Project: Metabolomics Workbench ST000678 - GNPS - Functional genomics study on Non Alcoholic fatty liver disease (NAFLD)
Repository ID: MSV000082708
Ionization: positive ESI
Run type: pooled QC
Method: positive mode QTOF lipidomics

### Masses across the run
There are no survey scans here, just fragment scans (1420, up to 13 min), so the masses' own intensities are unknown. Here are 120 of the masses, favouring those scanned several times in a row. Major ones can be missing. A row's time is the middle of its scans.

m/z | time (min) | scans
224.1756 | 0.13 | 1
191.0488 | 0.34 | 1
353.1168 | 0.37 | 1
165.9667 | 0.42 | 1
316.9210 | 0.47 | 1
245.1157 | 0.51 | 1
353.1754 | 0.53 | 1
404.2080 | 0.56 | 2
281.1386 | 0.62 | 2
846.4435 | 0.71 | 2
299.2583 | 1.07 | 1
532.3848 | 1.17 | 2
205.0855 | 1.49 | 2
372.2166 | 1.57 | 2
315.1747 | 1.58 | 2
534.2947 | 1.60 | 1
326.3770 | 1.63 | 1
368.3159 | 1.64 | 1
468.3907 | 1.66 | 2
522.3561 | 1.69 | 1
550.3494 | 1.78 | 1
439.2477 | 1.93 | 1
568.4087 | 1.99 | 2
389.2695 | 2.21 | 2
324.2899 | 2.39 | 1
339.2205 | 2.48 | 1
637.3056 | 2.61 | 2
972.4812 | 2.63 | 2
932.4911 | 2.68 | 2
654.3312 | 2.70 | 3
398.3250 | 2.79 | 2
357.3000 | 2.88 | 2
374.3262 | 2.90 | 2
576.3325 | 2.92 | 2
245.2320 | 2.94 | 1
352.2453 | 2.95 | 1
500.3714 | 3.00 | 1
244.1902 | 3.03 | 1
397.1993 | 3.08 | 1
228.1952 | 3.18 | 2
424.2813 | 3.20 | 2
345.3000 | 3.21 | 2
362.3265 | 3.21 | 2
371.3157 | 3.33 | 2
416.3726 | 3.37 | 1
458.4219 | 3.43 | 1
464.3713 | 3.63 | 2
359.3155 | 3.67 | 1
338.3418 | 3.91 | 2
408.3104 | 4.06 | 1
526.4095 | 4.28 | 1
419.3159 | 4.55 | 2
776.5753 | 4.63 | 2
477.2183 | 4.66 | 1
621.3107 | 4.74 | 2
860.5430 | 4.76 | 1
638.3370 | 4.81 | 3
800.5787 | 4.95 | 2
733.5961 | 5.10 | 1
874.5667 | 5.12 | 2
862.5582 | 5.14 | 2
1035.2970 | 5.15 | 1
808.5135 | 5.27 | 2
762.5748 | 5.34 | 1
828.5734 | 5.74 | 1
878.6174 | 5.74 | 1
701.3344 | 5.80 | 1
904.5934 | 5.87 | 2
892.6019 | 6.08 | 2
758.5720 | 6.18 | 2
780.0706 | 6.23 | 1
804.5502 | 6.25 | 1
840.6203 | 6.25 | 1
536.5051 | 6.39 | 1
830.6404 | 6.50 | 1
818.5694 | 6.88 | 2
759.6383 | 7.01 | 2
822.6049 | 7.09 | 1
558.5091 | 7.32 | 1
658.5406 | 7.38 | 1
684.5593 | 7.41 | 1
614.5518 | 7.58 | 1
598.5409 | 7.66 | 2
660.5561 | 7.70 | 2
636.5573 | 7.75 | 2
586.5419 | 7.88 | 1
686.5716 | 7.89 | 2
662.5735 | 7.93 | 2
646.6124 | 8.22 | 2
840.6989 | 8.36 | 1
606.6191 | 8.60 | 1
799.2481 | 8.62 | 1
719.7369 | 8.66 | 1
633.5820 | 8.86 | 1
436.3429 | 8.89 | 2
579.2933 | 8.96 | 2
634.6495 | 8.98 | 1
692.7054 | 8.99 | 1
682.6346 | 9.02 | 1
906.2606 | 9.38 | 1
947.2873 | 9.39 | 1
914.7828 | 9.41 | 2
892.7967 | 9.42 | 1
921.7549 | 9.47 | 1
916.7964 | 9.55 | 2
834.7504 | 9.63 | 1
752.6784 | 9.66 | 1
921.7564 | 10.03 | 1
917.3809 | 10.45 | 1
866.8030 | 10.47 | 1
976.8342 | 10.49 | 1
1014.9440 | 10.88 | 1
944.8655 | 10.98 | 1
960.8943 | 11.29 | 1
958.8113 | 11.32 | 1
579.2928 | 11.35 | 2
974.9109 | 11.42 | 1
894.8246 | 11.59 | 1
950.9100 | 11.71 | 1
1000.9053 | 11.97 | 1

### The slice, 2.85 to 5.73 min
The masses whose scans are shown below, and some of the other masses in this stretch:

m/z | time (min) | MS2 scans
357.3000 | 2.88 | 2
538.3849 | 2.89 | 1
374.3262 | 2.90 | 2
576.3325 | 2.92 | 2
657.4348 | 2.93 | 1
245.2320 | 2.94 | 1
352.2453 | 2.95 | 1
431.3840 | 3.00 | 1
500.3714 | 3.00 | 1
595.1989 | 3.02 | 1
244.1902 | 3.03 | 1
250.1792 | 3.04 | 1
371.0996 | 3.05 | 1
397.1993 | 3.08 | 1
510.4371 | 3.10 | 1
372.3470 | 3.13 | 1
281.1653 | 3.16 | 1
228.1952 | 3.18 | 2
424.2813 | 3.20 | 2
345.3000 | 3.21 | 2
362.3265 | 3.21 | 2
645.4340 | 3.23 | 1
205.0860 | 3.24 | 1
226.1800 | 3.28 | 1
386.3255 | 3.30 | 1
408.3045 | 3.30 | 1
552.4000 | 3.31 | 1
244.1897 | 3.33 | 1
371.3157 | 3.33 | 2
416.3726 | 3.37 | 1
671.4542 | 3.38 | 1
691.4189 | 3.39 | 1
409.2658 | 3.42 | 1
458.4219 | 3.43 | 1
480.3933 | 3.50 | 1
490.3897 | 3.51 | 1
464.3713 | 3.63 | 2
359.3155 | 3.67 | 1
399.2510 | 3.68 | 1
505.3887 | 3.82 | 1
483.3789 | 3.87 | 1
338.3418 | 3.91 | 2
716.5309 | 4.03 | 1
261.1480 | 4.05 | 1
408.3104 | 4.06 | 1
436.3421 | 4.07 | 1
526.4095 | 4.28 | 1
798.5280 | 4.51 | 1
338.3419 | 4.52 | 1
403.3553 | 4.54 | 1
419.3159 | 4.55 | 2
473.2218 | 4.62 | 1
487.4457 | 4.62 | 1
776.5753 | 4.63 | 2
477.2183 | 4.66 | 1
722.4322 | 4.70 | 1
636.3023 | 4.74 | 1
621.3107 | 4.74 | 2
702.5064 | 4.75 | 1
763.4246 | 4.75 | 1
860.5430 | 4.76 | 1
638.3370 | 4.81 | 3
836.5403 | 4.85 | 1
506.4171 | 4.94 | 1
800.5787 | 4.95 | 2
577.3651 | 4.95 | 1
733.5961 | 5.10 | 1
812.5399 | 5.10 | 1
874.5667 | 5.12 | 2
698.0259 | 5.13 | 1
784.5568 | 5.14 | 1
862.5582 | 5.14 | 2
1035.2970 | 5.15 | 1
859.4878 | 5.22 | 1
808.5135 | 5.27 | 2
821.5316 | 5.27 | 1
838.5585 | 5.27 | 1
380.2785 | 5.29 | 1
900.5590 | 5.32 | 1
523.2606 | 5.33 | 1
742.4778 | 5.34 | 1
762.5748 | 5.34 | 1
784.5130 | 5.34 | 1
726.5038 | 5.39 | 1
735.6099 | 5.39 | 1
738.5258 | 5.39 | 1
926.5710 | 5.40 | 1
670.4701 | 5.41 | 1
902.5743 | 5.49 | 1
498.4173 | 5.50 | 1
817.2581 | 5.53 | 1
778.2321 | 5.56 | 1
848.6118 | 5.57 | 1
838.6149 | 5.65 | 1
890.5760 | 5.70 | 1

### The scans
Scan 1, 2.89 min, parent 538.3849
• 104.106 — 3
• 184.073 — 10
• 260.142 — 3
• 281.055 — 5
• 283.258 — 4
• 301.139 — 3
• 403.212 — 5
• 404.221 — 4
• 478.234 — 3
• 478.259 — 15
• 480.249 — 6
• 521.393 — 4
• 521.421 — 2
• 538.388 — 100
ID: Level 3: LPC 19:0 | C27H56NO7P | [M+H]+.
Peak formulas, by exact mass: 538.388: C27H57NO7P+ (precursor) | 260.142: C12H23NO3P+ | 184.073: C5H15NO4P+ | 104.106: C5H14NO+

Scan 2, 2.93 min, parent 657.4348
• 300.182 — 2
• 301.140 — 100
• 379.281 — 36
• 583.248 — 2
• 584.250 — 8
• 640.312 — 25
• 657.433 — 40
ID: Formula candidates: C37H62NaO8+, score 0.08.

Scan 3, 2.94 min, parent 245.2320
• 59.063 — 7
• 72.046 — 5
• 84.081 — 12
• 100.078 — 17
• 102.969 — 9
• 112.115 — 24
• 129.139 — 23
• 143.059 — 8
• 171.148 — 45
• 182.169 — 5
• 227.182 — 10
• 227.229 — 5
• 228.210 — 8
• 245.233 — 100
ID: C12H29N4O+; most likely C12H28N4O as [M+H]+. No structure assigned.

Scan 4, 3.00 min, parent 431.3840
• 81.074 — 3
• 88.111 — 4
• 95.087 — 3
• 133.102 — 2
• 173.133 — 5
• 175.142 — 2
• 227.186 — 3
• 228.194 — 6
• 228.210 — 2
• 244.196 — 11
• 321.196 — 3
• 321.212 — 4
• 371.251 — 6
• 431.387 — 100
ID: Fragments with one fitting formula: 133.102 C10H13+.

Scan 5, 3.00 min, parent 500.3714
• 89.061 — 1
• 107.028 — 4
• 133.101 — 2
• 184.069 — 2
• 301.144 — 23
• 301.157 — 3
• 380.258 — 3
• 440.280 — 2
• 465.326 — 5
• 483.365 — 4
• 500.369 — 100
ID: Tentative composition C29H51NNaO4+. Another ion of the same compound would help confirm this.

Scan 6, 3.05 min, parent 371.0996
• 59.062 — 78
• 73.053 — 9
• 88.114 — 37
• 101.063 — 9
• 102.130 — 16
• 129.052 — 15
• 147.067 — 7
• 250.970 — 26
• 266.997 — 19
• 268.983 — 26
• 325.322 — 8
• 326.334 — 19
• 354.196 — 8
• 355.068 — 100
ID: Likely siloxane background ion.

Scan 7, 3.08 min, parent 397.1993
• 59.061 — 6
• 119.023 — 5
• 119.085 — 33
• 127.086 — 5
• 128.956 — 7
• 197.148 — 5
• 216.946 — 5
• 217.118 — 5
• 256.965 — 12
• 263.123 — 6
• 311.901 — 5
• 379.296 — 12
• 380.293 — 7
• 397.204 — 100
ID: Fragments with one fitting formula: 119.085 C9H11+, 59.061 C2H7N2+.

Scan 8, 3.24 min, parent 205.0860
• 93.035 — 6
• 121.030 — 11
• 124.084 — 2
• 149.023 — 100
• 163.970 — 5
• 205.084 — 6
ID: Composition C12H13O3+; not identified further. Likely class: Benzene and substituted derivatives.
Peak formulas, by exact mass: 205.084: C12H13O3+ (precursor) | 149.023: C8H5O3+ (C4H8 lost)

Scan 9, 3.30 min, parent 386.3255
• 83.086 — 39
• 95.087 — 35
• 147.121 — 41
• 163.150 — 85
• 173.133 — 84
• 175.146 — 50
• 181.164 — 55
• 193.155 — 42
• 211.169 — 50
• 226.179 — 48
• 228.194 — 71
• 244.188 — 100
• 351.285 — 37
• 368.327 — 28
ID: Composition C22H44NO4+; not identified further. This scan alone may not settle the call.

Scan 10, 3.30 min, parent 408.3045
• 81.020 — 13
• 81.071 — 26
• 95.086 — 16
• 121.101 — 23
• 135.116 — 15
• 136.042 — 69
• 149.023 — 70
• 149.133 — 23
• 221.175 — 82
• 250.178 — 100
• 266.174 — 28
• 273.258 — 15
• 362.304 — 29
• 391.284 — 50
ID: Fragments with one fitting formula: 149.133 C11H17+, 135.116 C10H15+, 121.101 C9H13+.

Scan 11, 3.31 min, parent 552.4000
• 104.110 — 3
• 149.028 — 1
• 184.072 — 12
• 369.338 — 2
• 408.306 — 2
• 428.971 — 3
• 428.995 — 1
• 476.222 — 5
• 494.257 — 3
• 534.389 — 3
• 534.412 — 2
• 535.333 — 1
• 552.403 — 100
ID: Tentative composition C28H59NO7P+. This scan alone may not settle the call.

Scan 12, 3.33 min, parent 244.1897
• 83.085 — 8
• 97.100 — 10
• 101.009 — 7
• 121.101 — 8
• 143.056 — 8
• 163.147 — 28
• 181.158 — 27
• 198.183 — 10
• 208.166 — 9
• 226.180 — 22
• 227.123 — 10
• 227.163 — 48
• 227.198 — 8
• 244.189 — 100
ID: Composition C13H26NO3+; not identified further. Another ion of the same compound would help confirm this.

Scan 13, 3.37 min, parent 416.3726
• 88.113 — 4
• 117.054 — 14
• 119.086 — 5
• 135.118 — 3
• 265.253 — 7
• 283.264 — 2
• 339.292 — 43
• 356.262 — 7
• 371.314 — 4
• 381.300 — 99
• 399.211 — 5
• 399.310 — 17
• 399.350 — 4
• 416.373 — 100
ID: Composition C24H50NO4+; not identified further. This scan alone may not settle the call.

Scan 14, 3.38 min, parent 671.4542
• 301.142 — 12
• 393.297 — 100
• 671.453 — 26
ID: Tentative composition C38H64NaO8+.
Peak formulas, by exact mass: 671.453: C38H64NaO8+ (precursor) | 393.297: C22H42NaO4+

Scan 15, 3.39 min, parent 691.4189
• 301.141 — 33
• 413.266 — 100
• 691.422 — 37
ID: Composition C40H60NaO8+; not identified further.
Peak formulas, by exact mass: 691.422: C40H60NaO8+ (precursor) | 413.266: C24H38NaO4+ | 301.141: C16H22NaO4+

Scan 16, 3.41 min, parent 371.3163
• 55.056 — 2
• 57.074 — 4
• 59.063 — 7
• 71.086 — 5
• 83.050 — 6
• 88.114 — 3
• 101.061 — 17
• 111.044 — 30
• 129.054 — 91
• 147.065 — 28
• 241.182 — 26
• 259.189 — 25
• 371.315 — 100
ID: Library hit: Di(2-ethylhexyl) adipate; C22H42O4; [M+H]+; CCCCC(CC)COC(=O)CCCCC(=O)OCC(CC)CCCC. No standard was run, so an isomer is possible.
Peak formulas, by exact mass: 371.315: C22H43O4+ (precursor) | 147.065: C6H11O4+ | 129.054: C6H9O3+ | 111.044: C6H7O2+ | 101.061: C5H9O2+ | 83.050: C5H7O+ | 71.086: C5H11+

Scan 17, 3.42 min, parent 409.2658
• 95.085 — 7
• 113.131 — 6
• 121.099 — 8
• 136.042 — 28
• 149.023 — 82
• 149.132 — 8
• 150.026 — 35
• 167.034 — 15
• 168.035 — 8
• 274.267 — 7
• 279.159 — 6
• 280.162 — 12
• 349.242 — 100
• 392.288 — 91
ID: Fragments with one fitting formula: 149.132 C11H17+, 95.085 C7H11+.

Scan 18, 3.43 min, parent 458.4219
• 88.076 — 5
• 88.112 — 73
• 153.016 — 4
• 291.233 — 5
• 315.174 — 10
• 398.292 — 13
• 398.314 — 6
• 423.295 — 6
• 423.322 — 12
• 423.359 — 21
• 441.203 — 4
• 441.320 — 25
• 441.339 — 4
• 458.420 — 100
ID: Fragments with one fitting formula: 88.112 C5H14N+, 88.076 C4H10NO+.

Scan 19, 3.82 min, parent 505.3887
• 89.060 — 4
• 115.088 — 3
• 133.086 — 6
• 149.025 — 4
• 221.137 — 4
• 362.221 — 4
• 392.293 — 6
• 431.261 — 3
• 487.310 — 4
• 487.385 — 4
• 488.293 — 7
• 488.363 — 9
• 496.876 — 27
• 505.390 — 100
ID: Losses from the precursor: NH3 to 488.363. Fragments with one fitting formula: 89.060 C4H9O2+. Possible markers: 89.060 (polyethylene glycol unit).

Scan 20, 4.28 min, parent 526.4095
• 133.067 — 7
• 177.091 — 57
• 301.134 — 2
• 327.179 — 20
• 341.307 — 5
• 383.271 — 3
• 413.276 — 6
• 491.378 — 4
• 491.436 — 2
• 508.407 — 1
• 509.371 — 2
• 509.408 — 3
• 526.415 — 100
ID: Formula candidates: C30H56NO6+, score 0.22.

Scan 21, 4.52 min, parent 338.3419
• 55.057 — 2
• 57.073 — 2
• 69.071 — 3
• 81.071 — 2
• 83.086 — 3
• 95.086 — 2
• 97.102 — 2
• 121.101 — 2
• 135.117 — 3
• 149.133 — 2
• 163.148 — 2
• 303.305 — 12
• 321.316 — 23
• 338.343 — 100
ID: Composition C22H44NO+; not identified further. Likely class: Fatty Acyls.
Peak formulas, by exact mass: 338.343: C22H44NO+ (precursor) | 321.316: C22H41O+ (NH3 lost) | 303.305: C22H39+ (H2O + NH3 lost) | 163.148: C12H19+ | 149.133: C11H17+ | 135.117: C10H15+ | 121.101: C9H13+ | 95.086: C7H11+ | 83.086: C6H11+

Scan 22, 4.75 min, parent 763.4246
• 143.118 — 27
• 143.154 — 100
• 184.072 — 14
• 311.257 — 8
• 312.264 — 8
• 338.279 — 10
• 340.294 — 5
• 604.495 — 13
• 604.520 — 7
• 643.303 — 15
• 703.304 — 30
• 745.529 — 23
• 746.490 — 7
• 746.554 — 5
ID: Fragments with one fitting formula: 143.154 C8H19N2+, 143.118 C7H15N2O+.

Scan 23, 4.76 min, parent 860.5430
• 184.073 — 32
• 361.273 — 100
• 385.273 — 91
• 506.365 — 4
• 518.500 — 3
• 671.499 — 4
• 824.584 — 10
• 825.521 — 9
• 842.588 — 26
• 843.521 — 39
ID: Composition C48H79NO10P+; not identified further. Likely class: Glycerophospholipids.
Peak formulas, by exact mass: 843.521: C48H76O10P+ (NH3 lost) | 506.365: C33H48NO3+ | 361.273: C23H37O3+ | 184.073: C5H15NO4P+

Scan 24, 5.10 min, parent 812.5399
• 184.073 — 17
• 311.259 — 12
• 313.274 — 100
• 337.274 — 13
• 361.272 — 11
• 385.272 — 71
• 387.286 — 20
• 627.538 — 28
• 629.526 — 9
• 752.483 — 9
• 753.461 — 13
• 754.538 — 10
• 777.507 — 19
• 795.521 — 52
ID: Composition C44H79NO10P+; not identified further. Likely class: Glycerophospholipids.
Peak formulas, by exact mass: 795.521: C44H76O10P+ (NH3 lost) | 777.507: C44H74O9P+ (H2O + NH3 lost) | 754.538: C42H77NO8P+ (C2H2O2 lost) | 752.483: C41H71NO9P+ (C3H8O lost) | 629.526: C37H74O5P+ | 337.274: C21H37O3+ | 313.274: C19H37O3+ | 311.259: C19H35O3+ | 184.073: C5H15NO4P+

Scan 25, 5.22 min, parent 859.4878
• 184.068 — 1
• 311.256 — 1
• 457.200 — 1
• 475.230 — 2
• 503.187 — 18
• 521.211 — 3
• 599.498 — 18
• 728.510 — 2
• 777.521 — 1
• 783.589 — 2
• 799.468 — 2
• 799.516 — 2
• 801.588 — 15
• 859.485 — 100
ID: Tentative composition C46H77KO10P+. Another ion of the same compound would help confirm this.

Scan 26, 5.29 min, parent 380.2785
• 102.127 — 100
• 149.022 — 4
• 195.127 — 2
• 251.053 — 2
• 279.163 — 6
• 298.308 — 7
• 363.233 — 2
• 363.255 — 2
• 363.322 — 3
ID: Fragments with one fitting formula: 102.127 C6H16N+. Formula candidates: C22H38NO4+, score 0.31.

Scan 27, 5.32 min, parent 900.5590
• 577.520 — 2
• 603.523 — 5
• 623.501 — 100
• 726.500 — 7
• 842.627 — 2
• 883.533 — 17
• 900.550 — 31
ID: phosphatidylinositol; PI 38:6; C47H79O13P; [M+NH4]+.
Peak formulas, by exact mass: 900.550: C47H83NO13P+ (precursor) | 883.533: C47H80O13P+ (NH3 lost)

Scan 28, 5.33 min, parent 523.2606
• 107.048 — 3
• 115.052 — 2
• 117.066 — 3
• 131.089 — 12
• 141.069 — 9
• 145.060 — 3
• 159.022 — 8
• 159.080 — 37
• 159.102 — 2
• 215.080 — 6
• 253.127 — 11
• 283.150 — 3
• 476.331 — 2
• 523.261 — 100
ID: Fragments with one fitting formula: 159.102 C8H15O3+, 145.060 C5H9N2O3+.

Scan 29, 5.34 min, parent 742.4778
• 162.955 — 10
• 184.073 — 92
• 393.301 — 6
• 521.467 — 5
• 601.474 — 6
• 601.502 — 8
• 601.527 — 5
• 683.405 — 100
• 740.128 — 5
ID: Losses from the precursor: C3H9N to 683.405. Formula candidates: C38H74KNO8P+, score 0.40.

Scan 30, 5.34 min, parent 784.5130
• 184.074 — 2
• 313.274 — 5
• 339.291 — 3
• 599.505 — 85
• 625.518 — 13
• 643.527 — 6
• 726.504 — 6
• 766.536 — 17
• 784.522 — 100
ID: Lipid: PS 36:4 (C42H74NO10P, [M+H]+).
Peak formulas, by exact mass: 726.504: C40H73NO8P+ (C2H2O2 lost) | 643.527: C41H71O5+ | 625.518: C41H69O4+ | 599.505: C39H67O4+ | 313.274: C19H37O3+

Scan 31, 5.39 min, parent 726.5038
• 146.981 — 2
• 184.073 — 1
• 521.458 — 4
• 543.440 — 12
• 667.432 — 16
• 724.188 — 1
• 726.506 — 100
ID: [M+Na]+ of PC 30:1, C38H74NO8P.
Peak formulas, by exact mass: 726.506: C38H74NNaO8P+ (precursor) | 667.432: C35H65NaO8P+ (C3H9N lost) | 521.458: C33H61O4+ | 146.981: C2H5NaO4P+

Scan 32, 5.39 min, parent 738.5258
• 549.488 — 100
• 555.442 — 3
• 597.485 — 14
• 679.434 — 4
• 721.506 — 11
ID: Fragments are those of a phosphatidylglycerol (or its isomer BMP). Mass fits PG 32:1, C38H73O10P, as [M+NH4]+.
Peak formulas, by exact mass: 597.485: C32H70O7P+ | 549.488: C35H65O4+

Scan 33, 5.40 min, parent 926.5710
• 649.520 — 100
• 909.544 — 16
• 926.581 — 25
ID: C49H85NO13P+; most likely C49H81O13P as [M+NH4]+. No structure assigned. Likely class: Glycerophospholipids.
Peak formulas, by exact mass: 926.581: C49H85NO13P+ (precursor) | 909.544: C49H82O13P+ (NH3 lost)

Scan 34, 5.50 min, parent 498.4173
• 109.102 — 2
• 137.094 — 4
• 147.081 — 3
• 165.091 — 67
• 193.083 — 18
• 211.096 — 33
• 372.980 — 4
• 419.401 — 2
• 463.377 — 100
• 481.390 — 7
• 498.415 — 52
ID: C29H56NO5+; most likely C29H52O5 as [M+NH4]+. No structure assigned.
Peak formulas, by exact mass: 498.415: C29H56NO5+ (precursor) | 481.390: C29H53O5+ (NH3 lost) | 463.377: C29H51O4+ (H2O + NH3 lost) | 211.096: C11H15O4+ | 165.091: C10H13O2+

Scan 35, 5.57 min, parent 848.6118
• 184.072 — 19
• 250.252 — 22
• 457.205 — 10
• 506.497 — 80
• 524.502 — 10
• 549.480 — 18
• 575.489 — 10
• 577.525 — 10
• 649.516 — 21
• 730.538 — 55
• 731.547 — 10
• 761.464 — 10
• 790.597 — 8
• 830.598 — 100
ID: [M+H]+ of Hex2Cer 33:1;O2, C45H85NO13.
Peak formulas, by exact mass: 830.598: C45H84NO12+ (H2O lost) | 731.547: C44H75O8+ | 730.538: C44H74O8+• | 575.489: C33H67O7+ | 524.502: C33H66NO3+ | 457.205: C22H33O10+ | 250.252: C17H32N+

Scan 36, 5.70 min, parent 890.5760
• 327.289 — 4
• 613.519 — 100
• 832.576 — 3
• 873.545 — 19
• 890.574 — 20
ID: PI 37:4, C46H81O13P, [M+NH4]+; phosphatidylinositol by its class-specific fragments. Only the total of carbons and double bonds is known.
Peak formulas, by exact mass: 890.574: C46H85NO13P+ (precursor) | 873.545: C46H82O13P+ (NH3 lost) | 613.519: C40H69O4+ | 327.289: C20H39O3+

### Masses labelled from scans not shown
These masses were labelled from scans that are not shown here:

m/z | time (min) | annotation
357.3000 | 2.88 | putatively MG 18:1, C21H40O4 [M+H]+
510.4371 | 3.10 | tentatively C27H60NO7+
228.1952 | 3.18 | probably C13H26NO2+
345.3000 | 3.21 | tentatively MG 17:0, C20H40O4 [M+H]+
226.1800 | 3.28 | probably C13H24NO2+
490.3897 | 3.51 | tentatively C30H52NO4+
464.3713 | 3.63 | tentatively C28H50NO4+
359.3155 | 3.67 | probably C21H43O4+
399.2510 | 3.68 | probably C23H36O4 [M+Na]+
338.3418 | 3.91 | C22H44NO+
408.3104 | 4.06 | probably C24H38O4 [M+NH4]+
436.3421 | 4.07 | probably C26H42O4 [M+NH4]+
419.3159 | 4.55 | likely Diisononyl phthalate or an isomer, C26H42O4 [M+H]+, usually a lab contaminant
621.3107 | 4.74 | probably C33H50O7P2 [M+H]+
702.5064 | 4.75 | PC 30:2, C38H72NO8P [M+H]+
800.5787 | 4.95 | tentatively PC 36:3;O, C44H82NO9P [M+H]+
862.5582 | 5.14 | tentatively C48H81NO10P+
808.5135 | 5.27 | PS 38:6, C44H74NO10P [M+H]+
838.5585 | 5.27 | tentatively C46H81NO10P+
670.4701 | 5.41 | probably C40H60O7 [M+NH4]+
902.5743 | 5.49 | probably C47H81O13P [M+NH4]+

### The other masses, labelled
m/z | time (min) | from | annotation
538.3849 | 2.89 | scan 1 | LPC 19:0, C27H56NO7P [M+H]+
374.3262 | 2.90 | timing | probably [M+NH4]+ of the molecule that gives 357.3000 (putatively MG 18:1)
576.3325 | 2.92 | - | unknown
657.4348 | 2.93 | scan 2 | unknown
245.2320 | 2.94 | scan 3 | probably C12H28N4O [M+H]+
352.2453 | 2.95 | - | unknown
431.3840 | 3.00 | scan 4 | unknown
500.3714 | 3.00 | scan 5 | tentatively C29H51NNaO4+
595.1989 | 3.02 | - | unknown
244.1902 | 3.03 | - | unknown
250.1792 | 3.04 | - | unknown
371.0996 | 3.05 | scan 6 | probably a siloxane background ion
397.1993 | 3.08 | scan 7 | unknown
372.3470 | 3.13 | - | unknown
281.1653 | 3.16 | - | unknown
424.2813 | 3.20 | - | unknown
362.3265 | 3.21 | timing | probably [M+NH4]+ of the molecule that gives 345.3000 (tentatively MG 17:0)
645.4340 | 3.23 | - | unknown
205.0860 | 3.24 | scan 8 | C12H13O3+
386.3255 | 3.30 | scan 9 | probably C22H44NO4+
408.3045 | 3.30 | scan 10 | unknown
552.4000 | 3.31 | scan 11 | tentatively C28H59NO7P+
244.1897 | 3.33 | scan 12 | probably C13H26NO3+
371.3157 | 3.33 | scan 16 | putatively Di(2-ethylhexyl) adipate, C22H42O4 [M+H]+, usually a lab contaminant
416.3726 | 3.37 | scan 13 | probably C24H50NO4+
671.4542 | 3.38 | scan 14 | tentatively C38H64NaO8+
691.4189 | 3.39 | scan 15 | C40H60NaO8+
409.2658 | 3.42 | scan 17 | unknown
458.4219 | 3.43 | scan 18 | unknown
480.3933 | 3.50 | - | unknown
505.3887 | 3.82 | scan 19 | unknown
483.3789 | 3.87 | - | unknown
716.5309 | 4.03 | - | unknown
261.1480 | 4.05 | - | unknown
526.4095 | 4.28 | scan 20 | unknown
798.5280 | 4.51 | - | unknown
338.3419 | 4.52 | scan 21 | C22H44NO+
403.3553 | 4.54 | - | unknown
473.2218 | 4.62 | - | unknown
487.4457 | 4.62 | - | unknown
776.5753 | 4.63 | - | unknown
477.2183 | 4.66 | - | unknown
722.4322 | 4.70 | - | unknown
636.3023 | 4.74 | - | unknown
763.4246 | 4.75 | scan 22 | unknown
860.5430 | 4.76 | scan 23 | C48H79NO10P+
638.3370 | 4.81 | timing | probably [M+NH4]+ of the molecule that gives 621.3107 (C33H50O7P2)
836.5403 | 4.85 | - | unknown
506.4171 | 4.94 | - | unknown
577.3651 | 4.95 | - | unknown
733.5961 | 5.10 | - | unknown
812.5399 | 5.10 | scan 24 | C44H79NO10P+
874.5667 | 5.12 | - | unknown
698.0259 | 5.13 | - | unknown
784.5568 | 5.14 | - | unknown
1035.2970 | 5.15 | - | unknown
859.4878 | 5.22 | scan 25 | tentatively C46H77KO10P+
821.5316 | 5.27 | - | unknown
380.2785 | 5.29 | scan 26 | unknown
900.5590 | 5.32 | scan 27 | PI 38:6, C47H79O13P [M+NH4]+
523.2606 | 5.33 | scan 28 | unknown
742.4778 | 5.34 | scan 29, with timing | probably [M+K]+ of the molecule that gives 726.5038 (PC 30:1)
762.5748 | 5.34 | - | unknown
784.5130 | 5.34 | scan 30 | PS 36:4, C42H74NO10P [M+H]+
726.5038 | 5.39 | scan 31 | PC 30:1, C38H74NO8P [M+Na]+
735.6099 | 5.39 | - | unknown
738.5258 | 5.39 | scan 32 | PG 32:1 or its isomer BMP, C38H73O10P [M+NH4]+
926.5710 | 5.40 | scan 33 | probably C49H81O13P [M+NH4]+
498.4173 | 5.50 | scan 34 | probably C29H52O5 [M+NH4]+
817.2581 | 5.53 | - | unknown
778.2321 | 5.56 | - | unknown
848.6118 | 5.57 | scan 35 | Hex2Cer 33:1;O2, C45H85NO13 [M+H]+
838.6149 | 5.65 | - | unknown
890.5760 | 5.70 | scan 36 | PI 37:4, C46H81O13P [M+NH4]+

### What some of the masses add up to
- At 2.88 min, 2 masses probably come from one molecule, putatively MG 18:1 (C21H40O4): 357.3000 [M+H]+ and 374.3262 [M+NH4]+.
- At 3.21 min, 2 masses probably come from one molecule, tentatively MG 17:0 (C20H40O4): 345.3000 [M+H]+ and 362.3265 [M+NH4]+.
- At 4.74 min, 2 masses probably come from one molecule, C33H50O7P2: 621.3107 [M+H]+ and 638.3370 [M+NH4]+.
- At 5.39 min, 2 masses probably come from one molecule, PC 30:1 (C38H74NO8P): 726.5038 [M+Na]+ and 742.4778 [M+K]+.